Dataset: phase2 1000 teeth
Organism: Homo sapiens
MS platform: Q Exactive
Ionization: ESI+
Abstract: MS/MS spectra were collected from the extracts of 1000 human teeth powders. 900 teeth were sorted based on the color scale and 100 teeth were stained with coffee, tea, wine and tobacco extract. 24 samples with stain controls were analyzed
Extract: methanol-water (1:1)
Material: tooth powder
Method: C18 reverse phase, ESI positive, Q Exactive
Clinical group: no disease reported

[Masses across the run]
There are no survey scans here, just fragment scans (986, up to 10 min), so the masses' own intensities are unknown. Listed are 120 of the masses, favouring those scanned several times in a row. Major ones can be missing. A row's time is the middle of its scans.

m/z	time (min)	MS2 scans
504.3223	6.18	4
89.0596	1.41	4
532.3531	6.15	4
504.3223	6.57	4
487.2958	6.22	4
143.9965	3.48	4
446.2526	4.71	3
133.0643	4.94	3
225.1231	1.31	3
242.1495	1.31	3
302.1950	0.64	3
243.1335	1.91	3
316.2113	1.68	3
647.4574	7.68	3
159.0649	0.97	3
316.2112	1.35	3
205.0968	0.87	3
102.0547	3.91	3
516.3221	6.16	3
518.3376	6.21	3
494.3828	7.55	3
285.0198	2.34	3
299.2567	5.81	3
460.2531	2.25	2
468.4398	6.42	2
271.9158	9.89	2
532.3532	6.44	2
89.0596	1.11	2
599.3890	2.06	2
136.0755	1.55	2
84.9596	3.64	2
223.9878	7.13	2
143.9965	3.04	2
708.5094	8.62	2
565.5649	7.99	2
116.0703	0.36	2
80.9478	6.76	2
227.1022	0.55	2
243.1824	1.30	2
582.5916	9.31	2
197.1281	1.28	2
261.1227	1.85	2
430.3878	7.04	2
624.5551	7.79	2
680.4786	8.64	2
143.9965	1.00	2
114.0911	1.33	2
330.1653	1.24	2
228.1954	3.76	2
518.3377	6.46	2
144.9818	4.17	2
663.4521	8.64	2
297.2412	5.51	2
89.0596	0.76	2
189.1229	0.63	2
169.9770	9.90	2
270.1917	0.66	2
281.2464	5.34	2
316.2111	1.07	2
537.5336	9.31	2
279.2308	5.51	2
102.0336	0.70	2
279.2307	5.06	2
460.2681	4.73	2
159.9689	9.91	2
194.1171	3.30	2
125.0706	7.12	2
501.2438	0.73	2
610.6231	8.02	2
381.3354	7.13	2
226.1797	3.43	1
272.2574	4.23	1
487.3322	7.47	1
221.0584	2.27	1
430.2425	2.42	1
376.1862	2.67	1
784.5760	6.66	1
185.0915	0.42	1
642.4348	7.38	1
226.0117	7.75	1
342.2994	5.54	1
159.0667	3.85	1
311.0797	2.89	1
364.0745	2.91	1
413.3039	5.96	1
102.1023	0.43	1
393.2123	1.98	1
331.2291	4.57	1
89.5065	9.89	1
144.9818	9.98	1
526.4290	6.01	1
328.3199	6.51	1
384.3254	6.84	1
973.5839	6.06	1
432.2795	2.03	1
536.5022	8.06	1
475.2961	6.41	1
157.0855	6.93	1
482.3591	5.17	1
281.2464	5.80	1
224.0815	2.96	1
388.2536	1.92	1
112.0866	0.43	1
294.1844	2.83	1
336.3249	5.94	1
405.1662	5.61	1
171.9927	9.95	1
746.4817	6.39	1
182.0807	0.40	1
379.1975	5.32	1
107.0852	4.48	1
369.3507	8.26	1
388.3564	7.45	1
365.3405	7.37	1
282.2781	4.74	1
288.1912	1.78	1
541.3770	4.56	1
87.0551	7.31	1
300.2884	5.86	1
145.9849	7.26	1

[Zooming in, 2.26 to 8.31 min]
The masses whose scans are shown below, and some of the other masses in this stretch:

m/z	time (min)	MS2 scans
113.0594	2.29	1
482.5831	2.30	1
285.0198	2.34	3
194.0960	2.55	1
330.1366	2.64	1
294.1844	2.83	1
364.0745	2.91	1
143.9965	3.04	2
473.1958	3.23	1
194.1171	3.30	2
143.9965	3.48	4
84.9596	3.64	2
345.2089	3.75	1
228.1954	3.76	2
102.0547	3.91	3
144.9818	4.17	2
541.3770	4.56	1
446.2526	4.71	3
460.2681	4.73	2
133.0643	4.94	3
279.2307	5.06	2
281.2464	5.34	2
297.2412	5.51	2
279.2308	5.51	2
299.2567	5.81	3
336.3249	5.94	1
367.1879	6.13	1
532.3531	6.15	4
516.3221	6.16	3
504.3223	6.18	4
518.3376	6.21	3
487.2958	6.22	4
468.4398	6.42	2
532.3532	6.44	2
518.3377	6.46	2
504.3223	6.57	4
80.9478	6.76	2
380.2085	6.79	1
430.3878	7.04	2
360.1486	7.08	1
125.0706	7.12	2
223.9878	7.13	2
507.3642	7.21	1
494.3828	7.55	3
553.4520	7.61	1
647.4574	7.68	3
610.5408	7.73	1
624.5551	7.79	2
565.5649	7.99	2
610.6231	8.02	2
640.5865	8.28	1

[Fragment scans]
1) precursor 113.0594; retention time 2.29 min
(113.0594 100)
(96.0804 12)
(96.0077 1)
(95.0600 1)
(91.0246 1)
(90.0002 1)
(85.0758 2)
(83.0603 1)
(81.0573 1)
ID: Likely formula C6H8O2 ([M+H]+, ion C6H9O2+).

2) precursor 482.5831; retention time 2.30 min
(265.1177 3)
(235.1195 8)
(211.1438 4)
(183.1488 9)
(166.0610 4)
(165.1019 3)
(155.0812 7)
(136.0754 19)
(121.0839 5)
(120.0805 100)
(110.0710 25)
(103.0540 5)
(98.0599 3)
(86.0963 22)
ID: Fragments with one fitting formula: 155.0812 C7H11N2O2+, 136.0754 C8H10NO+, 120.0805 C8H10N+, 110.0710 C5H8N3+, 86.0963 C5H12N+. Possible markers: 136.0754 (tyrosine immonium), 120.0805 (phenylalanine immonium), 110.0710 (histidine immonium). No confident formula. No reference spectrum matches.

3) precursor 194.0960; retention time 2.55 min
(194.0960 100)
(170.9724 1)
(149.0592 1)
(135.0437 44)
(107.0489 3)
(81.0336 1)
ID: Ion formula C14H12N+; adduct and structure open. A better scan would help confirm this.

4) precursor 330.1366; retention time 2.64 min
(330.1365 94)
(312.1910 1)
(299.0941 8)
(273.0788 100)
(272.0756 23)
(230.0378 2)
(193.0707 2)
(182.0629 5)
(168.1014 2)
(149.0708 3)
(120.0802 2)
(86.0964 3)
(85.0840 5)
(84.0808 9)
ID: Fragments with one fitting formula: 84.0808 C5H10N+. Candidate ion formulas, none certain: C15H24NO5S+ 0.10. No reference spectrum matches.

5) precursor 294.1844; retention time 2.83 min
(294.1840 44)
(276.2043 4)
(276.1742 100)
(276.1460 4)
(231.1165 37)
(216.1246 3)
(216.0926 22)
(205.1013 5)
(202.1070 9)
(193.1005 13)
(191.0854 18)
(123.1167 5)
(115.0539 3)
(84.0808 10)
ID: Likely E-10-Hydroxyamitriptyline, CN(C)CCC=C1c2ccccc2CC(O)c2ccccc21 (C20H23NO, [M+H]+). Likely class: Dibenzocycloheptenes.
Peaks:
  84.0808: C5H10N+
  123.1167: C9H15+
  191.0854: C15H11+
  193.1005: C15H13+
  205.1013: C16H13+ (C4H11NO lost)
  216.0926: C17H12+•
  231.1165: C18H15+
  276.1742: C20H22N+ (H2O lost)
  294.1840: precursor
Structure candidates for C20H23NO [M+H]+, most likely first:
  E-10-Hydroxyamitriptyline, CN(C)CCC=C1c2ccccc2CC(O)c2ccccc21 (0.73)
  CN(C)CCCC1(O)C=c2ccccc2=Cc2ccccc21 (0.04)
  CN(C)CCCC1(O)c2ccccc2C=Cc2ccccc21 (0.04)
  not listed (0.19)

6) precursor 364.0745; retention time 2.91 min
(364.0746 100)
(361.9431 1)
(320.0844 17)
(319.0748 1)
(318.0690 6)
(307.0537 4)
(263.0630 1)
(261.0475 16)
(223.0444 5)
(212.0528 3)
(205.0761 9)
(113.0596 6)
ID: Likely formula C19H13N3O3S ([M+H]+, ion C19H14N3O3S+). Likely class: Carboxylic acids and derivatives.
Peaks:
  205.0761: C14H9N2+
  212.0528: C13H10NS+
  223.0444: C14H9NS+•
  261.0475: C16H9N2S+
  263.0630: C16H11N2S+
  307.0537: C17H11N2O2S+ (C2H3NO lost)
  318.0690: C18H12N3OS+ (CH2O2 lost)
  320.0844: C18H14N3OS+ (CO2 lost)
  364.0746: precursor

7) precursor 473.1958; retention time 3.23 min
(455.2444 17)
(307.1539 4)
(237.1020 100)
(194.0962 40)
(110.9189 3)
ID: Ion formula probably C30H25N4O2+.
Peaks:
  194.0962: C14H12N+
  237.1020: C15H13N2O+
  307.1539: C18H19N4O+

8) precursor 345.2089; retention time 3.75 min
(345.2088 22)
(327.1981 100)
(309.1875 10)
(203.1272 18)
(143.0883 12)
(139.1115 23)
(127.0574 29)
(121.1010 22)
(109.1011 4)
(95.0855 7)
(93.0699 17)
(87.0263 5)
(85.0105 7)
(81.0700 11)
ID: Mass differences fit H2O to 327.1981. Candidate ion formulas, none certain: C18H33O4S+ 0.63. If right, neutral C18H32O4S, [M+H]+. Under C18H33O4S+: fragments: 327.1981 C18H31O3S+, 309.1875 C18H29O2S+, 203.1272 C10H19O4+, 143.0883 C8H15S+, 139.1115 C9H15O+, 127.0574 C7H11S+, 121.1010 C9H13+, 109.1011 C8H13+, 95.0855 C7H11+, 93.0699 C7H9+, 87.0263 C4H7S+, 85.0105 C4H5S+, 81.0700 C6H9+. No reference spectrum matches.

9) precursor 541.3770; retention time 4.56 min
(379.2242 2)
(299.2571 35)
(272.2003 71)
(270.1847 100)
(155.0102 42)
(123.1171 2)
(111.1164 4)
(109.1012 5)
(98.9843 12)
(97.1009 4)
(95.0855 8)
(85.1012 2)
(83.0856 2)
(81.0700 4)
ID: Fragments with one fitting formula: 109.1012 C8H13+, 95.0855 C7H11+. No confident formula. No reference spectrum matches.

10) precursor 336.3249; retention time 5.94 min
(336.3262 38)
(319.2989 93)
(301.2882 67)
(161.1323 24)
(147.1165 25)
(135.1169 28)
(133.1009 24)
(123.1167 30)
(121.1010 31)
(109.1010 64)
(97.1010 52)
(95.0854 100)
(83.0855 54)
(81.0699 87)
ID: Tentatively the lipid FA 22:2 amide (C22H41NO, [M+H]+).
Peaks:
  81.0699: C6H9+
  83.0855: C6H11+
  95.0854: C7H11+
  97.1010: C7H13+
  109.1010: C8H13+
  121.1010: C9H13+
  123.1167: C9H15+
  133.1009: C10H13+
  135.1169: C10H15+
  147.1165: C11H15+
  161.1323: C12H17+
  301.2882: C22H37+ (H2O + NH3 lost)
  319.2989: C22H39O+ (NH3 lost)
  336.3262: precursor

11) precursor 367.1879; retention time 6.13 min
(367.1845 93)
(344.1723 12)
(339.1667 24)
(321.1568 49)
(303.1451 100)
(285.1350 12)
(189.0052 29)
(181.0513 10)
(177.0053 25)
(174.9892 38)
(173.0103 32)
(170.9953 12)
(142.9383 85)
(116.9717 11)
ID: No confident formula. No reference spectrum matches.

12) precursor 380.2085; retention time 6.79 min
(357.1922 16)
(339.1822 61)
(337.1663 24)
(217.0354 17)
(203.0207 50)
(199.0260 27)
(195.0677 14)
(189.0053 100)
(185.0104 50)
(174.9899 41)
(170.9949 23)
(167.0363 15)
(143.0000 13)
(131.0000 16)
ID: Reads as metal adduct ion.

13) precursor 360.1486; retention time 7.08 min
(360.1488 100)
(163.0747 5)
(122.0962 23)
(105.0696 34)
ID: Ion formula probably C25H18N3+. A better scan would help confirm this.
Peaks:
  105.0696: C8H9+
  360.1488: precursor
Structure candidates for C25H17N3 [M+H]+, most likely first:
  Turbomycin A, C1=Nc2ccccc2C1=C(c1c[nH]c2ccccc12)c1c[nH]c2ccccc12 (0.11)
  not listed (0.89)

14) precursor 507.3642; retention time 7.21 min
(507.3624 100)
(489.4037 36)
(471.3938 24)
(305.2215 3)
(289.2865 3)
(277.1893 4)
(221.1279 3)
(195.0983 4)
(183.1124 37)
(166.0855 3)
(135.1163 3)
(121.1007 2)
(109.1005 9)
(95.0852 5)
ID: Ion formula C28H52NaO6+; adduct and structure open. This ion alone may not settle the call.

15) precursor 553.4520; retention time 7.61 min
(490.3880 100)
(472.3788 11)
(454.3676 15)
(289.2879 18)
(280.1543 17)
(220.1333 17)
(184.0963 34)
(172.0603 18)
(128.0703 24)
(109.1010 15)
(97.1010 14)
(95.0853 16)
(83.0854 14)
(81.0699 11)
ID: Fragments with one fitting formula: 128.0703 C6H10NO2+, 109.1010 C8H13+, 97.1010 C7H13+, 95.0853 C7H11+, 83.0854 C6H11+, 81.0699 C6H9+. No confident formula. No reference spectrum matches.

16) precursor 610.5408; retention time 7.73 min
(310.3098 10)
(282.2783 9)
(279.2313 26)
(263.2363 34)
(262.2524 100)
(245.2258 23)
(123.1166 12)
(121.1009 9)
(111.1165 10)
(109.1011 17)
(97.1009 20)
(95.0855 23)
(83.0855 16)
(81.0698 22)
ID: Ion formula probably C37H72NO5+. A better scan would help confirm this.
Peaks:
  81.0698: C6H9+
  83.0855: C6H11+
  95.0855: C7H11+
  97.1009: C7H13+
  109.1011: C8H13+
  111.1165: C8H15+
  121.1009: C9H13+
  123.1166: C9H15+
  245.2258: C18H29+
  262.2524: C18H32N+
  263.2363: C18H31O+
  279.2313: C18H31O2+
  282.2783: C18H36NO+
  310.3098: C20H40NO+

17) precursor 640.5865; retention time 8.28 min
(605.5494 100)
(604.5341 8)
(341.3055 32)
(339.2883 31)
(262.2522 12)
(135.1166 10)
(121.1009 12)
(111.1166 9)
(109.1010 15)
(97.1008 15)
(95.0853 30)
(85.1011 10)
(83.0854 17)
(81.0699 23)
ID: The fragments point to diacylglycerol: DG 18:0_18:1, C39H74O5, [M+NH4]+. Chain lengths come from the fragments; sn-positions and double-bond positions are open.
Peaks:
  81.0699: C6H9+
  83.0854: C6H11+
  85.1011: C6H13+
  95.0853: C7H11+
  97.1008: C7H13+
  109.1010: C8H13+
  111.1166: C8H15+
  121.1009: C9H13+
  135.1166: C10H15+
  262.2522: C18H32N+
  339.2883: C21H39O3+
  341.3055: C21H41O3+
  605.5494: C39H73O4+ (H2O + NH3 lost)

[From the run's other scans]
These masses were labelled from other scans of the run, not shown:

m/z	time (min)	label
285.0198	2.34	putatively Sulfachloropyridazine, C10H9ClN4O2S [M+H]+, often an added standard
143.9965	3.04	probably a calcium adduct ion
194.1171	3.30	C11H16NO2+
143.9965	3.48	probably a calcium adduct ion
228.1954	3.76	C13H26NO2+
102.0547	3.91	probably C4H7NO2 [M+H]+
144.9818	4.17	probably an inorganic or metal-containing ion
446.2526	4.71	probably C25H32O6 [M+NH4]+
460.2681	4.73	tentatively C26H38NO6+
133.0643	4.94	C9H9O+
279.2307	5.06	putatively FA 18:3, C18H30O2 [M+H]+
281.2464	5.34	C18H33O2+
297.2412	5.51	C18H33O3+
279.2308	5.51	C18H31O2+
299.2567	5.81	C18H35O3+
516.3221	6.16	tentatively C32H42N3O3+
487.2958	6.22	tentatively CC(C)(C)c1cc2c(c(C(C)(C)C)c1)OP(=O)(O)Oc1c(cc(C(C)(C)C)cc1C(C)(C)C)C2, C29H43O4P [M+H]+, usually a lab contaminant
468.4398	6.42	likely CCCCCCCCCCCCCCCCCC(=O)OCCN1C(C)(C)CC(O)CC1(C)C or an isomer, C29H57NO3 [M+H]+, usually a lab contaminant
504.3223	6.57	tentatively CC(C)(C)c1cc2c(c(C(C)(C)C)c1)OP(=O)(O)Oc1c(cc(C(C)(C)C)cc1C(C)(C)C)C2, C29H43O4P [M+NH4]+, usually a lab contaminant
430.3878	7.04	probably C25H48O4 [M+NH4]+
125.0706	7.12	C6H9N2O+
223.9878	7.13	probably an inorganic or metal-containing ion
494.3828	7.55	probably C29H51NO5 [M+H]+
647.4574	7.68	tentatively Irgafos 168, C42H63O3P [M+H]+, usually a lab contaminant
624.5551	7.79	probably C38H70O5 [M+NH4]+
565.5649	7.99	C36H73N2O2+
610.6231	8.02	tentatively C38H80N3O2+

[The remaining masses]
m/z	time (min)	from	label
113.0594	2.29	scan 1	probably C6H8O2 [M+H]+
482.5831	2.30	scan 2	unknown
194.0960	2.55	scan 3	probably C14H12N+
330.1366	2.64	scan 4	unknown
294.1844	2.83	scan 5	likely E-10-Hydroxyamitriptyline, C20H23NO [M+H]+
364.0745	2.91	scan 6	probably C19H13N3O3S [M+H]+
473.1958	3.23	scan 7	tentatively C30H25N4O2+
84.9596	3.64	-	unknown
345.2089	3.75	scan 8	unknown
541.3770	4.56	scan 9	unknown
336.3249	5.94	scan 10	tentatively FA 22:2 amide, C22H41NO [M+H]+, usually a lab contaminant
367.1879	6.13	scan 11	unknown
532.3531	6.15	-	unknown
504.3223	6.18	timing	probably [M+NH4]+ of the molecule that gives 487.2958 (C29H43O4P), usually a lab contaminant
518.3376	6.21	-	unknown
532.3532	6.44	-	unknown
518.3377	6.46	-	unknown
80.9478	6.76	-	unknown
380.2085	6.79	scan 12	probably a metal adduct ion
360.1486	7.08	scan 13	tentatively C25H18N3+
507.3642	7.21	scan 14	probably C28H52NaO6+
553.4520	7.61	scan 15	unknown
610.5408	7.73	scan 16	tentatively C37H72NO5+
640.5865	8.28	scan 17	DG 18:0_18:1, C39H74O5 [M+NH4]+

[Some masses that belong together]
- At 6.22 min, 2 masses probably come from one molecule, tentatively CC(C)(C)c1cc2c(c(C(C)(C)C)c1)OP(=O)(O)Oc1c(cc(C(C)(C)C)cc1C(C)(C)C)C2 (C29H43O4P), usually a lab contaminant: 487.2958 [M+H]+ and 504.3223 [M+NH4]+.